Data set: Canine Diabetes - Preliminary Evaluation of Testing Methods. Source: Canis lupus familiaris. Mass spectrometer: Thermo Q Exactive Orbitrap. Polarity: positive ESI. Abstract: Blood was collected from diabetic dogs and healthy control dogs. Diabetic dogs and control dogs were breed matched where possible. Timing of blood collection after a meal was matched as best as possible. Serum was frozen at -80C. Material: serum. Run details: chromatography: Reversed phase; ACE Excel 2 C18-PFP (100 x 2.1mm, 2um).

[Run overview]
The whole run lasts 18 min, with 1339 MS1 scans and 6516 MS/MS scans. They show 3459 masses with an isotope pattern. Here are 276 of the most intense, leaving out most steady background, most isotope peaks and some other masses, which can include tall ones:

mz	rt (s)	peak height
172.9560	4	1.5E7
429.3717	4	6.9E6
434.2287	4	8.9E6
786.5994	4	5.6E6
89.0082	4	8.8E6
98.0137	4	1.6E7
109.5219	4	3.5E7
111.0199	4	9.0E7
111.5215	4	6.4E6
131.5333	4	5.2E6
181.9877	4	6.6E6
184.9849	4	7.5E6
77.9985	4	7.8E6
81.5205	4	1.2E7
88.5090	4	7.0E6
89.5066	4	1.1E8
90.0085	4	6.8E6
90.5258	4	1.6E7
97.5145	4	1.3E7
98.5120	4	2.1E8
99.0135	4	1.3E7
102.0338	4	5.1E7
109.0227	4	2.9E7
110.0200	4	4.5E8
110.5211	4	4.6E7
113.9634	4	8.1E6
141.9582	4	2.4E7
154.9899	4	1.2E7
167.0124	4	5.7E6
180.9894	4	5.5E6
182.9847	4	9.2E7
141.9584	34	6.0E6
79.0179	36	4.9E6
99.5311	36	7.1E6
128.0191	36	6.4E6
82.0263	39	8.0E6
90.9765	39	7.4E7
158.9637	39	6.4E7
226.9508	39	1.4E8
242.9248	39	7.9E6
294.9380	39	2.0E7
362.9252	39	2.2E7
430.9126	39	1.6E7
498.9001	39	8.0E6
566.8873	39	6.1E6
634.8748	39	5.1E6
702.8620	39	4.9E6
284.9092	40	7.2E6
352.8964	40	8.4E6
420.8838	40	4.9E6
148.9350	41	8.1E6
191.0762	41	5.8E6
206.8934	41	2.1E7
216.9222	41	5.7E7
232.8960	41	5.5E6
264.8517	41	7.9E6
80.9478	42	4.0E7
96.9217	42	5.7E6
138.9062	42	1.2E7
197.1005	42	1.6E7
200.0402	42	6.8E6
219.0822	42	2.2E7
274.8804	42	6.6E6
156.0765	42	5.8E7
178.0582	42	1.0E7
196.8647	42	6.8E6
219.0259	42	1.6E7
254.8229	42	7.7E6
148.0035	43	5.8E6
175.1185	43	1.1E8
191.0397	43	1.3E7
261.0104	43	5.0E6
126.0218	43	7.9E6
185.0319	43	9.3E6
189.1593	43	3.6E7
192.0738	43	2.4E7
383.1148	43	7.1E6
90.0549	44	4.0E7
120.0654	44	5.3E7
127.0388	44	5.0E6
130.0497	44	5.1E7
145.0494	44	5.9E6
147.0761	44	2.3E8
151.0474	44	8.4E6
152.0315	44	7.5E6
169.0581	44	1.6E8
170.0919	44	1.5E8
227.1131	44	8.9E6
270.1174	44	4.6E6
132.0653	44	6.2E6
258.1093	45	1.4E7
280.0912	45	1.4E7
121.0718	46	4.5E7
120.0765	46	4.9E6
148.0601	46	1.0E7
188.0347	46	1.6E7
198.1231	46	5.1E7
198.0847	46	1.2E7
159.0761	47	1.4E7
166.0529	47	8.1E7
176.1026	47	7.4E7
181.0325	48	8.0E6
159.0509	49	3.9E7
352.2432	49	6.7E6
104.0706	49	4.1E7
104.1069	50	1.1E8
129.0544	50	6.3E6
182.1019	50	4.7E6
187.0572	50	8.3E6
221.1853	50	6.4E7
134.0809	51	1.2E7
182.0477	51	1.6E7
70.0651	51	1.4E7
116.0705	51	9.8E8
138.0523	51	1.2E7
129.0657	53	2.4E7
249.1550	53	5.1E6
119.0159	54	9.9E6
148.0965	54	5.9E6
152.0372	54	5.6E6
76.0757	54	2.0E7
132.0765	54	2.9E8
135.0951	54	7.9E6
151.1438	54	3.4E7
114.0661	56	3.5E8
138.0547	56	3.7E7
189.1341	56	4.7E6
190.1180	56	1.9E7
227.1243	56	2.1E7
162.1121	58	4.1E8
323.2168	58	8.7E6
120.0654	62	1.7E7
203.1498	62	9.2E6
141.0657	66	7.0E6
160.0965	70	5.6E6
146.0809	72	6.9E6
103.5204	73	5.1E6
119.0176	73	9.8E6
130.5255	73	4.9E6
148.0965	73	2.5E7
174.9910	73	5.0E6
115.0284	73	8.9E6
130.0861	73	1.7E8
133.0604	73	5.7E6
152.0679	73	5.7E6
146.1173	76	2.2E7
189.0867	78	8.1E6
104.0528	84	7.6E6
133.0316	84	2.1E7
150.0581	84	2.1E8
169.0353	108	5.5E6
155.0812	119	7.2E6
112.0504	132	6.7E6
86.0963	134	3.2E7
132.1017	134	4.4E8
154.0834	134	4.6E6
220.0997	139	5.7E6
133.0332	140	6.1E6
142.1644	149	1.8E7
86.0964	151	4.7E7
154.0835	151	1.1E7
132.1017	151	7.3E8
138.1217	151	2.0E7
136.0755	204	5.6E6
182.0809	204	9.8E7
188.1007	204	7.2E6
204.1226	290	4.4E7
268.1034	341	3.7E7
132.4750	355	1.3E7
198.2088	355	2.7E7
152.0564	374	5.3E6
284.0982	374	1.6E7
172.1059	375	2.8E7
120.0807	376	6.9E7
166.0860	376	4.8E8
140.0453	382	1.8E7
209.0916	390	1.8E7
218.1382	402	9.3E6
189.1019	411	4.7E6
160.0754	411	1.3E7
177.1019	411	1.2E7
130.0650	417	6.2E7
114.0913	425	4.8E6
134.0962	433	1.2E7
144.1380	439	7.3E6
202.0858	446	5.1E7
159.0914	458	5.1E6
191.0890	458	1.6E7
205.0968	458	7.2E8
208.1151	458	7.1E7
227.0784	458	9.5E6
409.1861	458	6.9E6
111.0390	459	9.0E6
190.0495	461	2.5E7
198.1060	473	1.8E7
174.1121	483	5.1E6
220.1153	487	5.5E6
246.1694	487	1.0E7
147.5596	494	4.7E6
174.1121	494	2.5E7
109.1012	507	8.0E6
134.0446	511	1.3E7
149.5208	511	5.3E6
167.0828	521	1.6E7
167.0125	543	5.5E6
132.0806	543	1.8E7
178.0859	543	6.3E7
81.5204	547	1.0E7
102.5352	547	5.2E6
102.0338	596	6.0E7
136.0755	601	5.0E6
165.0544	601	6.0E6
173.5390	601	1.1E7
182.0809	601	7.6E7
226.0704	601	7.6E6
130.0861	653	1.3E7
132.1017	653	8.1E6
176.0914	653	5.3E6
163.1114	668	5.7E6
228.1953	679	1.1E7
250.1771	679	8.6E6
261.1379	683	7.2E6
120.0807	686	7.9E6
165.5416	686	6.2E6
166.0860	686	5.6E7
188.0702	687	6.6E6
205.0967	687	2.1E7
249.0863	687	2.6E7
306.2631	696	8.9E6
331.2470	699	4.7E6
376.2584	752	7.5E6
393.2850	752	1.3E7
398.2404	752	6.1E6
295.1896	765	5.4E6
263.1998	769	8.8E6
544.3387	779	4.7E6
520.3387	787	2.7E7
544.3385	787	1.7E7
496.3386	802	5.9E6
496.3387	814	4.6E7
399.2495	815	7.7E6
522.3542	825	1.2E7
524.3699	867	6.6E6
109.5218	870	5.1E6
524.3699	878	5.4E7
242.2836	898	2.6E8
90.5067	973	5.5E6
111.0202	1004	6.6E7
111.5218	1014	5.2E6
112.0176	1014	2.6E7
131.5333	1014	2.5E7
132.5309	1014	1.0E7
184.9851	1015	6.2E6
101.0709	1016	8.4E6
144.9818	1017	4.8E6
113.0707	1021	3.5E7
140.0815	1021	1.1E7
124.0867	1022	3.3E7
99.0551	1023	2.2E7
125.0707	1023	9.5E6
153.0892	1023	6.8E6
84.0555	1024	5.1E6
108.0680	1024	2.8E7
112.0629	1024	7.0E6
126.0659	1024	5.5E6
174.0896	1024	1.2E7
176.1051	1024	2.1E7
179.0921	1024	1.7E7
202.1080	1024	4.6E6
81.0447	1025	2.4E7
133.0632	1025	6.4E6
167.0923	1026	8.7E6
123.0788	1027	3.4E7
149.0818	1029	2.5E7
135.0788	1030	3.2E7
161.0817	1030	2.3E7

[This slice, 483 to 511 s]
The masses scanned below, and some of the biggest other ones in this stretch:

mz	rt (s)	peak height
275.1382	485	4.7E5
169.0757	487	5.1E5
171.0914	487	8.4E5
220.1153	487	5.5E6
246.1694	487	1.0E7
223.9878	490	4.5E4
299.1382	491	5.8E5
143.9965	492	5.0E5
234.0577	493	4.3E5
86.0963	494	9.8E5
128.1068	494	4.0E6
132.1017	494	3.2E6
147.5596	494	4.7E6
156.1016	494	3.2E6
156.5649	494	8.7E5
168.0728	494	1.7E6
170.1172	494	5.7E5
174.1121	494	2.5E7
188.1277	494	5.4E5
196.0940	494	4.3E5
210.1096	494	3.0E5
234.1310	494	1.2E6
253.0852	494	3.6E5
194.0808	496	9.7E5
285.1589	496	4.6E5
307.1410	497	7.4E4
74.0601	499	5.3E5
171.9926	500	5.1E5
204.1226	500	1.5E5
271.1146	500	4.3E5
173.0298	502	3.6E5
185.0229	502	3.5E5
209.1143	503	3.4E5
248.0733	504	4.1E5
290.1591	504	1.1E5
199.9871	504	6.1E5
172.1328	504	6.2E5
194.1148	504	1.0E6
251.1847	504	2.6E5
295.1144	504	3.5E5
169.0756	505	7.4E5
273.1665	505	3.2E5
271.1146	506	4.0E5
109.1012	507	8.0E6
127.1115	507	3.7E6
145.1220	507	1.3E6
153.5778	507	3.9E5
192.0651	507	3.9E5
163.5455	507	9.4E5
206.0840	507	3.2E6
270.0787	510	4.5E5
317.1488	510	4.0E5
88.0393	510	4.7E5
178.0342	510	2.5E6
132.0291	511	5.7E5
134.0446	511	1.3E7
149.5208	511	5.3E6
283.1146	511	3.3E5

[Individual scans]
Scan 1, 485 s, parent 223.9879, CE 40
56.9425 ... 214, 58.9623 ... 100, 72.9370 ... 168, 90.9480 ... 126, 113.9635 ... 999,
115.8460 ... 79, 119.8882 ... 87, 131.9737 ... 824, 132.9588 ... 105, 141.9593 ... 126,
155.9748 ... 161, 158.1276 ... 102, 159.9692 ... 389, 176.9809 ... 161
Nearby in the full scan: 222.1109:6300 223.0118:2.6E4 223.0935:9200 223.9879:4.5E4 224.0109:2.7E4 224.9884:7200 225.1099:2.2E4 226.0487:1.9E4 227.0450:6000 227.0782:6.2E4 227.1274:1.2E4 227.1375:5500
Likely inorganic or metal-containing ion.

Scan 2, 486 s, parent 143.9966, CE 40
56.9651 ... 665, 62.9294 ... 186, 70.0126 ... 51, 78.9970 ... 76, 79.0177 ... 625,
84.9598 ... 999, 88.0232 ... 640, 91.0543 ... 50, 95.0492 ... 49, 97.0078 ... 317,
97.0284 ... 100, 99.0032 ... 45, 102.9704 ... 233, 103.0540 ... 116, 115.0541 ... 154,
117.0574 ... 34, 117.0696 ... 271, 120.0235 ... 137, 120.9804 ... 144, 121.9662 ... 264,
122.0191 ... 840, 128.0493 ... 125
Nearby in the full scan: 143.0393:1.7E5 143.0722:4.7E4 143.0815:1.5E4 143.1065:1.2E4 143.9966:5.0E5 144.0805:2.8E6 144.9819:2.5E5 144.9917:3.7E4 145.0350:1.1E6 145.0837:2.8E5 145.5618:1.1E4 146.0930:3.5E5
No annotation. The spectrum may be mixed.

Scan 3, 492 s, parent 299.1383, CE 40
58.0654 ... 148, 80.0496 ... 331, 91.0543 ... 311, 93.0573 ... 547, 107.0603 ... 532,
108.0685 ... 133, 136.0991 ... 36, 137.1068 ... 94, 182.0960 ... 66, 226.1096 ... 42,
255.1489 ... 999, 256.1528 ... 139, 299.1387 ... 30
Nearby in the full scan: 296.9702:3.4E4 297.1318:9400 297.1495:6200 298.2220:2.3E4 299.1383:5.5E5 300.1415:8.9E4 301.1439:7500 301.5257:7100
C17H19N2O3+; most likely C17H18N2O3 as [M+H]+. No structure assigned.
Annotated peaks: 299.1387 = precursor; 255.1489 = C16H19N2O+ loss of CO2; 182.0960 = C13H12N+; 137.1068 = C8H13N2+; 108.0685 = C6H8N2+•; 107.0603 = C6H7N2+; 93.0573 = C6H7N+•; 91.0543 = C7H7+; 80.0496 = C5H6N+; 58.0654 = C3H8N+
Chance of each structure for C17H18N2O3 [M+H]+: CCN(Cc1ccncc1)C(=O)C(C(=O)O)c1ccccc1 (in silico) 0.24; other 0.76

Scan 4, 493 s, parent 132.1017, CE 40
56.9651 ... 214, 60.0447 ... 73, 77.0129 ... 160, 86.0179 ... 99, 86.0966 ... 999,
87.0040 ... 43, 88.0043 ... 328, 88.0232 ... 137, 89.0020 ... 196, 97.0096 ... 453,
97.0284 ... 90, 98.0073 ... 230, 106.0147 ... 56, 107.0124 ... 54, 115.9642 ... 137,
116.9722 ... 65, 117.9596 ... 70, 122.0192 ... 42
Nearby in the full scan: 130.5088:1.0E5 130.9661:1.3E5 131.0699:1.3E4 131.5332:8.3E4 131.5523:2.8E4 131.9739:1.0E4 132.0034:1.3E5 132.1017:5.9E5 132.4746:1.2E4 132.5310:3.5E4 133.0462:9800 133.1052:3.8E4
C6H14NO2+; most likely C6H13NO2 as [M+H]+. No structure assigned. Some main peaks are unassigned, so the spectrum may be mixed.

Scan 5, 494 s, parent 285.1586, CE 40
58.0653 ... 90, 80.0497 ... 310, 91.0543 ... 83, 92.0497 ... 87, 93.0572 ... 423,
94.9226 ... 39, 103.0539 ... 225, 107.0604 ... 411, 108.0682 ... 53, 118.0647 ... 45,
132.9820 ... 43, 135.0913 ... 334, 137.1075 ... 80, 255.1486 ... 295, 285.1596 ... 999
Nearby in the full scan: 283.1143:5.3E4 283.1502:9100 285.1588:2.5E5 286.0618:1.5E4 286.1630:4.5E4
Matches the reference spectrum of tropicamide. Formula C17H20N2O2, ion [M+H]+, structure C(C)N(Cc1ccncc1)C(=O)C(CO)c1ccccc1.
Annotated peaks: 285.1596 = precursor; 255.1486 = C16H19N2O+ loss of CH2O; 137.1075 = C8H13N2+ from *N(CC)Cc1ccncc1; 135.0913 = C8H11N2+ from *N(CC)Cc1ccncc1; 118.0647 = C8H8N+; 108.0682 = C6H8N2+•; 107.0604 = C6H7N2+; 103.0539 = C8H7+; 93.0572 = C6H7N+•; 92.0497 = C6H6N+ from *Cc1ccncc1; 91.0543 = C7H7+ benzyl/tropylium; 80.0497 = C5H6N+ from *c1ccncc1; 58.0653 = C3H8N+

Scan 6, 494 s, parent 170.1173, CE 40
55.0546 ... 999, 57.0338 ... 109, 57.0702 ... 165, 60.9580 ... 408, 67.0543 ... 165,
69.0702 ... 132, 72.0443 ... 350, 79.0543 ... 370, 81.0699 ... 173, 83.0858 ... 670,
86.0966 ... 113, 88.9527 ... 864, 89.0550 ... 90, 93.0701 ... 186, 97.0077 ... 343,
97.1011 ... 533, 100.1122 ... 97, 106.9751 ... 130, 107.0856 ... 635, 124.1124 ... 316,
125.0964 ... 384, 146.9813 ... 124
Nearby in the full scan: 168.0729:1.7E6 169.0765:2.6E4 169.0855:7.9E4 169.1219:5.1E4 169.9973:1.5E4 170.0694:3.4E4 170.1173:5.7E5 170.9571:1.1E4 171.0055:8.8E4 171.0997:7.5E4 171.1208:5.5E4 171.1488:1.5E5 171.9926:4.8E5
Composition C9H16NO2+; not identified further.
Annotated peaks: 125.0964 = C8H13O+ loss of CH3NO; 124.1124 = C8H14N+ loss of CH2O2; 107.0856 = C8H11+ loss of CH5NO2; 100.1122 = C6H14N+ loss of C3H2O2; 97.1011 = C7H13+ loss of C2H3NO2; 93.0701 = C7H9+ loss of C2H7NO2; 86.0966 = C5H12N+ loss of C4H4O2; 83.0858 = C6H11+ loss of C3H5NO2; 81.0699 = C6H9+ loss of C3H7NO2; 79.0543 = C6H7+ loss of C3H9NO2; 72.0443 = C3H6NO+ loss of C6H10O; 69.0702 = C5H9+; 67.0543 = C5H7+; 57.0702 = C4H9+; 57.0338 = C3H5O+; 55.0546 = C4H7+
Chance of each structure for C9H17NO3 [M+H-H2O]+: 9-amino-9-oxononanoic acid, NC(=O)CCCCCCCC(=O)O 0.11; other 0.89

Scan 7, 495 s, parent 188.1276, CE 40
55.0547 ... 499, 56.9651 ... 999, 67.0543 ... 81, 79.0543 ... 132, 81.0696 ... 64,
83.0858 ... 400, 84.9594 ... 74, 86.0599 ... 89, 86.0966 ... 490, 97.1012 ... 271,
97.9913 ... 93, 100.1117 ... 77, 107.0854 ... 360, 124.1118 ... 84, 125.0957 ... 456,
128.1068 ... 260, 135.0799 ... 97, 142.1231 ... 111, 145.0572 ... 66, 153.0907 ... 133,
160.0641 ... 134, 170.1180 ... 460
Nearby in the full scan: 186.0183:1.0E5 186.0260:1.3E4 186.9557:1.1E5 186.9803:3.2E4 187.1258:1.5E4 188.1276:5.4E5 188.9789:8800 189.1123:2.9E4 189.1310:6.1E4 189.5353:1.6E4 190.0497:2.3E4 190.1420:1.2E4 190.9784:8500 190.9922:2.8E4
Composition C9H18NO3+; not identified further.
Annotated peaks: 170.1180 = C9H16NO2+ loss of H2O; 153.0907 = C9H13O2+ loss of H2O + NH3; 142.1231 = C8H16NO+ loss of CH2O2; 135.0799 = C9H11O+ loss of 2 H2O + NH3; 128.1068 = C7H14NO+ loss of C2H4O2; 125.0957 = C8H13O+ loss of CH5NO2; 124.1118 = C8H14N+ loss of CH2O2 + H2O; 107.0854 = C8H11+; 100.1117 = C6H14N+ loss of C3H4O3; 97.1012 = C7H13+ loss of C2H5NO3; 86.0966 = C5H12N+; 86.0599 = C4H8NO+; 83.0858 = C6H11+; 81.0696 = C6H9+; 79.0543 = C6H7+; 67.0543 = C5H7+; 55.0547 = C4H7+
Chance of each structure for C9H17NO3 [M+H]+: 9-amino-9-oxononanoic acid, NC(=O)CCCCCCCC(=O)O 0.18; 8-amino-7-oxononanoic acid, CC(N)C(=O)CCCCCC(=O)O 0.05; other 0.77

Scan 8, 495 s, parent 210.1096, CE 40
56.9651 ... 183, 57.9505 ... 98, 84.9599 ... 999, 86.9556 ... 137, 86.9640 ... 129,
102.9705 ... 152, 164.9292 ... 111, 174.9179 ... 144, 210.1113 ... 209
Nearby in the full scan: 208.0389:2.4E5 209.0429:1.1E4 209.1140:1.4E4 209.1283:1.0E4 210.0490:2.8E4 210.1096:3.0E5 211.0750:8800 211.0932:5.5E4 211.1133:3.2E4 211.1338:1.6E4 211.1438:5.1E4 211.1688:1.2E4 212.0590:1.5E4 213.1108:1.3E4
Comes out with scan 7, and together they fit one molecule, C9H17NO3, as [M+H]+ there and [M+Na]+ here. That would make the ion C9H17NNaO3+.

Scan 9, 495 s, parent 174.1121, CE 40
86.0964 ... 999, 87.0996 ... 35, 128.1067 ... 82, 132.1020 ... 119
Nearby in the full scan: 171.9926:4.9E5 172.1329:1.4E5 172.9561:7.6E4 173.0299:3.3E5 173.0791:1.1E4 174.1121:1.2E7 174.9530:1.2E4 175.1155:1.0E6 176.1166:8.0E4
Tentatively N-acetyl-l-leucine, CC(=O)NC(CC(C)C)C(=O)O or a related isomer (C8H15NO3, [M+H]+). Class: Carboxylic acids and derivatives.
Annotated peaks: 132.1020 = C6H14NO2+ loss of C2H2O; 128.1067 = C7H14NO+ loss of CH2O2; 86.0964 = C5H12N+ loss of C3H4O3

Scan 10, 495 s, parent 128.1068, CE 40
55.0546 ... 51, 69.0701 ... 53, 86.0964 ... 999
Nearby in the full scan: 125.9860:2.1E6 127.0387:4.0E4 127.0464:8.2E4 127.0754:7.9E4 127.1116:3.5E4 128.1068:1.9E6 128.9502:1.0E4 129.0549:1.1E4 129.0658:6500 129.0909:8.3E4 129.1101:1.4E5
Composition C7H14NO+; not identified further.
Annotated peaks: 86.0964 = C5H12N+ loss of C2H2O; 69.0701 = C5H9+ loss of C2H5NO; 55.0546 = C4H7+ loss of C3H7NO

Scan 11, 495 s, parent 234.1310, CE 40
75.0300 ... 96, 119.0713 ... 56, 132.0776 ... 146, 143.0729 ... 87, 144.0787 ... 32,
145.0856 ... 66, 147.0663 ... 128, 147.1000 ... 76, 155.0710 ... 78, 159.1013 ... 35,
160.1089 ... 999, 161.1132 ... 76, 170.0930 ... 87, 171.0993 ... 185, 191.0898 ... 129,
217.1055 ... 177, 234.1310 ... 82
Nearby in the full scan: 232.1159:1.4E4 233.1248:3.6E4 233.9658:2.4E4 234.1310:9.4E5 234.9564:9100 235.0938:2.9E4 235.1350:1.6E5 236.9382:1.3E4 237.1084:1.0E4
Losses from the precursor: NH3 to 217.1055.

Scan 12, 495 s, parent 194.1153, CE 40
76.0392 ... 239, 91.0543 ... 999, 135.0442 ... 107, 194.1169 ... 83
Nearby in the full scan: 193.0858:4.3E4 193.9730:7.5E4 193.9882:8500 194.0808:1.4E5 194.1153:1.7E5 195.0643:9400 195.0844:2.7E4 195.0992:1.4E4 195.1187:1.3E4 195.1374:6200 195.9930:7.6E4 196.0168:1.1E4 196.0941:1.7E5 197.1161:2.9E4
Best ion formula, uncertain: C9H17NNaO2+. Another ion of the same compound would help confirm this. The spectrum may be mixed.
Annotated peaks: 194.1169 = precursor; 91.0543 = C7H7+; 76.0392 = C2H6NO2+

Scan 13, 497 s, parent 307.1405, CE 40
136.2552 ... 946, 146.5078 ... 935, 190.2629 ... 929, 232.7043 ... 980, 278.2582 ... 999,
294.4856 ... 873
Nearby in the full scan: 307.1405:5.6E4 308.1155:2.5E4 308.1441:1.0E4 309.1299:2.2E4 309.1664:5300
Appears at about the same time as scan 5, and together they fit one molecule, C17H20N2O2, as [M+H]+ there and [M+Na]+ here. So this ion is probably C17H20N2NaO2+.

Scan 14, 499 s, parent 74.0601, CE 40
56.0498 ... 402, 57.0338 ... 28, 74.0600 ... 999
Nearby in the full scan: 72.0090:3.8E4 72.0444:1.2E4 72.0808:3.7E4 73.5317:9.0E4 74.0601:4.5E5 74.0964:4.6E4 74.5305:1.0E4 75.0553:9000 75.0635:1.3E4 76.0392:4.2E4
Tentatively Aminoacetone, CC(=O)CN (C3H7NO, [M+H]+).
Annotated peaks: 74.0600 = precursor; 57.0338 = C3H5O+ loss of NH3; 56.0498 = C3H6N+ loss of H2O
Chance of each structure for C3H7NO [M+H]+: Aminoacetone, CC(=O)CN 0.52; other 0.48

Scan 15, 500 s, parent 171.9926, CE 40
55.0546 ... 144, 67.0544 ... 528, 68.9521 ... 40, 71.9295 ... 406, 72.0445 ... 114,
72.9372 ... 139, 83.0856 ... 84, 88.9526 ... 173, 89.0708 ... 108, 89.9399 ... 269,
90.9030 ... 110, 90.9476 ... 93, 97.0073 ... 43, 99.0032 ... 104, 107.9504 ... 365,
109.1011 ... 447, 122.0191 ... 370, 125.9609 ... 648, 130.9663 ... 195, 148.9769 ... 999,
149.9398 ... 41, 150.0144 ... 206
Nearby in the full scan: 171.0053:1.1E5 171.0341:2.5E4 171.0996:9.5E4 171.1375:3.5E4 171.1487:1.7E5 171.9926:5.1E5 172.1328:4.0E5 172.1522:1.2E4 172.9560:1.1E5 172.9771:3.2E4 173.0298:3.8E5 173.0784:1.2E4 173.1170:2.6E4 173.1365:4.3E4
Likely inorganic or metal-containing ion.

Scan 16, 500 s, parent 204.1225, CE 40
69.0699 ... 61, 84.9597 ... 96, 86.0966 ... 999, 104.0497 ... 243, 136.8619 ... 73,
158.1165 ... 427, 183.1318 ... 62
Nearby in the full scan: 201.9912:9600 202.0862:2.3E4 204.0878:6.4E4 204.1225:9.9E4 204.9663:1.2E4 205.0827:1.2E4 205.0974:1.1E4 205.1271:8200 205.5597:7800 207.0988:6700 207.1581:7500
Composition C9H18NO4+; not identified further.
Annotated peaks: 158.1165 = C8H16NO2+ loss of CH2O2; 104.0497 = C7H6N+; 86.0966 = C5H12N+; 69.0699 = C5H9+

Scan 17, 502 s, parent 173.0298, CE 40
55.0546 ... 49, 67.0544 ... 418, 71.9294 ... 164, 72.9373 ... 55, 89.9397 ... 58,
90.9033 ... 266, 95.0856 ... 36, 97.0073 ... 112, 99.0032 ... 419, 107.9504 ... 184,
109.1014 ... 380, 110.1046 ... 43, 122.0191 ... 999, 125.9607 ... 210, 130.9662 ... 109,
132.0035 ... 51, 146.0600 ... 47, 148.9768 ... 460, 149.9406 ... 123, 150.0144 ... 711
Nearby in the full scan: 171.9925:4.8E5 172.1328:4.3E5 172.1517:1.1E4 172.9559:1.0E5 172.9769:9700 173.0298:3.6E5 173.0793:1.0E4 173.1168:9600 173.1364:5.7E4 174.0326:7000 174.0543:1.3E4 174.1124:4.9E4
No annotation.

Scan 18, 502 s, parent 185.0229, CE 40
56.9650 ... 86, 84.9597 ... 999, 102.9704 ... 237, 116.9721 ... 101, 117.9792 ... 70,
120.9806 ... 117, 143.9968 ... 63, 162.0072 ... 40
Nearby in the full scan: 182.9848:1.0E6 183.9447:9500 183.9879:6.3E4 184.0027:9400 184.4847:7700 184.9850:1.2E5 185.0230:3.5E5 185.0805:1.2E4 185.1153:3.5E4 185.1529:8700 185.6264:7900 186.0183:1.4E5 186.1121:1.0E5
Likely calcium adduct ion: CaC5H9N2O3+.

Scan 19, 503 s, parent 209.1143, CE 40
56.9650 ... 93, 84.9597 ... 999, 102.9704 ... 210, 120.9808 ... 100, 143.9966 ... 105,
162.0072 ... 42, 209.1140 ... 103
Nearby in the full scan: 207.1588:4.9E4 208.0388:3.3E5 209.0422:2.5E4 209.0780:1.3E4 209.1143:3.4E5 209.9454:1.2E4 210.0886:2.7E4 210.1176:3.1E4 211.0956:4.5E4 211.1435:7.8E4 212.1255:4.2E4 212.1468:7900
Best ion formula, uncertain: C10H18NaO3+. This spectrum alone may not be enough to confirm it. Some main peaks are unassigned, so the spectrum may be mixed.

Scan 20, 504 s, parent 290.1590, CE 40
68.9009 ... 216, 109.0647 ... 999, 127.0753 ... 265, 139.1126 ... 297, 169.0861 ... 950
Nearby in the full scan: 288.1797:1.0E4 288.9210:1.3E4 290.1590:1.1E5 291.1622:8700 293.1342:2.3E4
Best ion formula, uncertain: C13H24NO6+.
Annotated peaks: 169.0861 = C9H13O3+; 139.1126 = C9H15O+; 127.0753 = C7H11O2+; 109.0647 = C7H9O+
Chance of each structure: 5-methoxycarbonyl-7-(2-methylprop-2-enoyloxy)heptanoic acid, C=C(C)C(=O)OCCC(CCCC(=O)O)C(=O)OC as [M+NH4]+ 0.13; methyl 4-(hydroxymethyl)-4-nitro-5-oxoundecanoate, CCCCCCC(=O)C(CO)(CCC(=O)OC)[N+](=O)[O-] as [M+H]+ 0.03; other 0.84

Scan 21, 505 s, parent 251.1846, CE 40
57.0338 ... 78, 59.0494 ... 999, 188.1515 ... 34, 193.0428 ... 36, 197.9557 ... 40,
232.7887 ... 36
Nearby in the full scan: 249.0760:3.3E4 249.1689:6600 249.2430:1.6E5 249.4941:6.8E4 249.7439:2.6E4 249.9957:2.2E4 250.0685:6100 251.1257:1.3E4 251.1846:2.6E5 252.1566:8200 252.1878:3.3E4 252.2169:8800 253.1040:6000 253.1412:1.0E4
Composition C12H27O5+; not identified further.
Annotated peaks: 59.0494 = C3H7O+; 57.0338 = C3H5O+
Chance of each structure for C12H26O5 [M+H]+: Tetrapropylene glycol, CC(O)COC(C)COC(C)COC(C)CO 0.16; CC(O)COC(C)COCC(C)OCC(C)O 0.06; CCC(O)OC(C)COCC(C)OC(O)CC 0.03; other 0.75

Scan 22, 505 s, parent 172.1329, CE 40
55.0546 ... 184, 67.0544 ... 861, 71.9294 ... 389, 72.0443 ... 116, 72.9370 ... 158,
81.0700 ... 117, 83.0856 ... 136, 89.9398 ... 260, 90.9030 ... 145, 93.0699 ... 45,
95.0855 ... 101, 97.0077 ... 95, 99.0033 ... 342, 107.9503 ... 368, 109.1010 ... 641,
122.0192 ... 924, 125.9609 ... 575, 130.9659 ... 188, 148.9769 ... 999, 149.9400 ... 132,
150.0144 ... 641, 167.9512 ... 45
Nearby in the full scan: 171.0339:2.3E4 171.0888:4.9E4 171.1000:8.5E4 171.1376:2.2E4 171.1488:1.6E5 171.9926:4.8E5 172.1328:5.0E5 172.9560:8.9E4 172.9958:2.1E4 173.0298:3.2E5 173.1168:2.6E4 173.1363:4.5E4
Best ion formula, uncertain: C9H18NO2+. Some main peaks are unassigned, so the spectrum may be mixed. The spectrum may be mixed.

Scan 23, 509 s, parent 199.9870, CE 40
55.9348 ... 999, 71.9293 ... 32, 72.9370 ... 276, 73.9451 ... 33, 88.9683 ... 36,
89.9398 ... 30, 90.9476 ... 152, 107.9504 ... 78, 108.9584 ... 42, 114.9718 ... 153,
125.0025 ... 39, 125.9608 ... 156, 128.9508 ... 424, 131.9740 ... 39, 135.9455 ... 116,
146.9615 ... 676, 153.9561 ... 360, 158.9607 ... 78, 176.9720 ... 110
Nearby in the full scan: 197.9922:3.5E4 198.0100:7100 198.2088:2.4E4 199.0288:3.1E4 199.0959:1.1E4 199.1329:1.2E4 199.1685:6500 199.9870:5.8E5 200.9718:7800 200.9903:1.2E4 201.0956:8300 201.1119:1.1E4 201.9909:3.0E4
Likely inorganic or metal-containing ion.

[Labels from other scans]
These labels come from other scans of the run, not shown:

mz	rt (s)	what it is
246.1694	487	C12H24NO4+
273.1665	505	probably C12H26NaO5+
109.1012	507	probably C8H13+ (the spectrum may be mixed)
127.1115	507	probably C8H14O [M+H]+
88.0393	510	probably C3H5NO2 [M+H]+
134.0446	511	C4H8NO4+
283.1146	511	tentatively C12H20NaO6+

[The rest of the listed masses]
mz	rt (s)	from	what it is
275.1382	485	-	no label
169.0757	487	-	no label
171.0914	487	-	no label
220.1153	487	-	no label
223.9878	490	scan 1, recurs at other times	probably an inorganic or metal-containing ion (perhaps background, or a peak's tail)
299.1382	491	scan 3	probably C17H18N2O3 [M+H]+
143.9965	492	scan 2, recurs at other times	no label (perhaps background, or a peak's tail)
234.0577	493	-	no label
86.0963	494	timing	probably an in-source fragment of the molecule that gives 174.1121 (tentatively N-acetyl-l-leucine or an isomer)
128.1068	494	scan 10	C7H14NO+
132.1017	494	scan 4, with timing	C6H14NO2+, probably an in-source fragment of the molecule that gives 174.1121 (tentatively N-acetyl-l-leucine or an isomer)
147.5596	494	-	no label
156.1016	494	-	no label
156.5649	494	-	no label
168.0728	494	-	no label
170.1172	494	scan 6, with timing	probably [M+H-H2O]+ of the molecule that gives 188.1277 (C9H17NO3)
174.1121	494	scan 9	tentatively N-acetyl-l-leucine or an isomer, C8H15NO3 [M+H]+
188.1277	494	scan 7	C9H18NO3+, which with 210.1096 and 170.1172 fits [M+H]+ of C9H17NO3
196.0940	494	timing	probably [M+Na]+ of the molecule that gives 174.1121 (tentatively N-acetyl-l-leucine or an isomer)
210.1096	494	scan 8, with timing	probably [M+Na]+ of the molecule that gives 188.1277 (C9H17NO3)
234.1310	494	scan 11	no label
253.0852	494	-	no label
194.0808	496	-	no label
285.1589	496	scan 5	putatively tropicamide, C17H20N2O2 [M+H]+
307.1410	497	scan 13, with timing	probably [M+Na]+ of the molecule that gives 285.1589 (putatively tropicamide)
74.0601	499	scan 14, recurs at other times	tentatively Aminoacetone, C3H7NO [M+H]+ (perhaps background, or a peak's tail)
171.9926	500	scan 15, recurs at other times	probably an inorganic or metal-containing ion (perhaps background, or a peak's tail)
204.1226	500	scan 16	C9H18NO4+
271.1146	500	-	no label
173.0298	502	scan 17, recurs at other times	no label (perhaps background, or a peak's tail)
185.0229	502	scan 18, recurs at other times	probably a calcium adduct ion (perhaps background, or a peak's tail)
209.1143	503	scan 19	tentatively C10H18NaO3+ (the spectrum may be mixed)
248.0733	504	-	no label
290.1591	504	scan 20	tentatively C13H24NO6+
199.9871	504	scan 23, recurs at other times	probably an inorganic or metal-containing ion (perhaps background, or a peak's tail)
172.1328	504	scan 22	tentatively C9H18NO2+ (the spectrum may be mixed)
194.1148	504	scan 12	tentatively C9H17NNaO2+ (the spectrum may be mixed)
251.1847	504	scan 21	C12H27O5+
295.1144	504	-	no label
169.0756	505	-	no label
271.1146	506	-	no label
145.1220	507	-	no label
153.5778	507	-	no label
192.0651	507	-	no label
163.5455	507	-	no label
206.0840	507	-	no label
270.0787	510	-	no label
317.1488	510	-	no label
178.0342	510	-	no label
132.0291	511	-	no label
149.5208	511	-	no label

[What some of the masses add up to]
- At 494 s, 4 masses probably come from one molecule, tentatively N-acetyl-l-leucine or an isomer (C8H15NO3): 174.1121 [M+H]+, 196.0940 [M+Na]+, 86.0963 fragment and 132.1017 fragment.
- At 494 s, 3 masses probably come from one molecule, C9H17NO3: 188.1277 [M+H]+, 210.1096 [M+Na]+ and 170.1172 [M+H-H2O]+.
- At 496 s, 2 masses probably come from one molecule, putatively tropicamide (C17H20N2O2): 285.1589 [M+H]+ and 307.1410 [M+Na]+.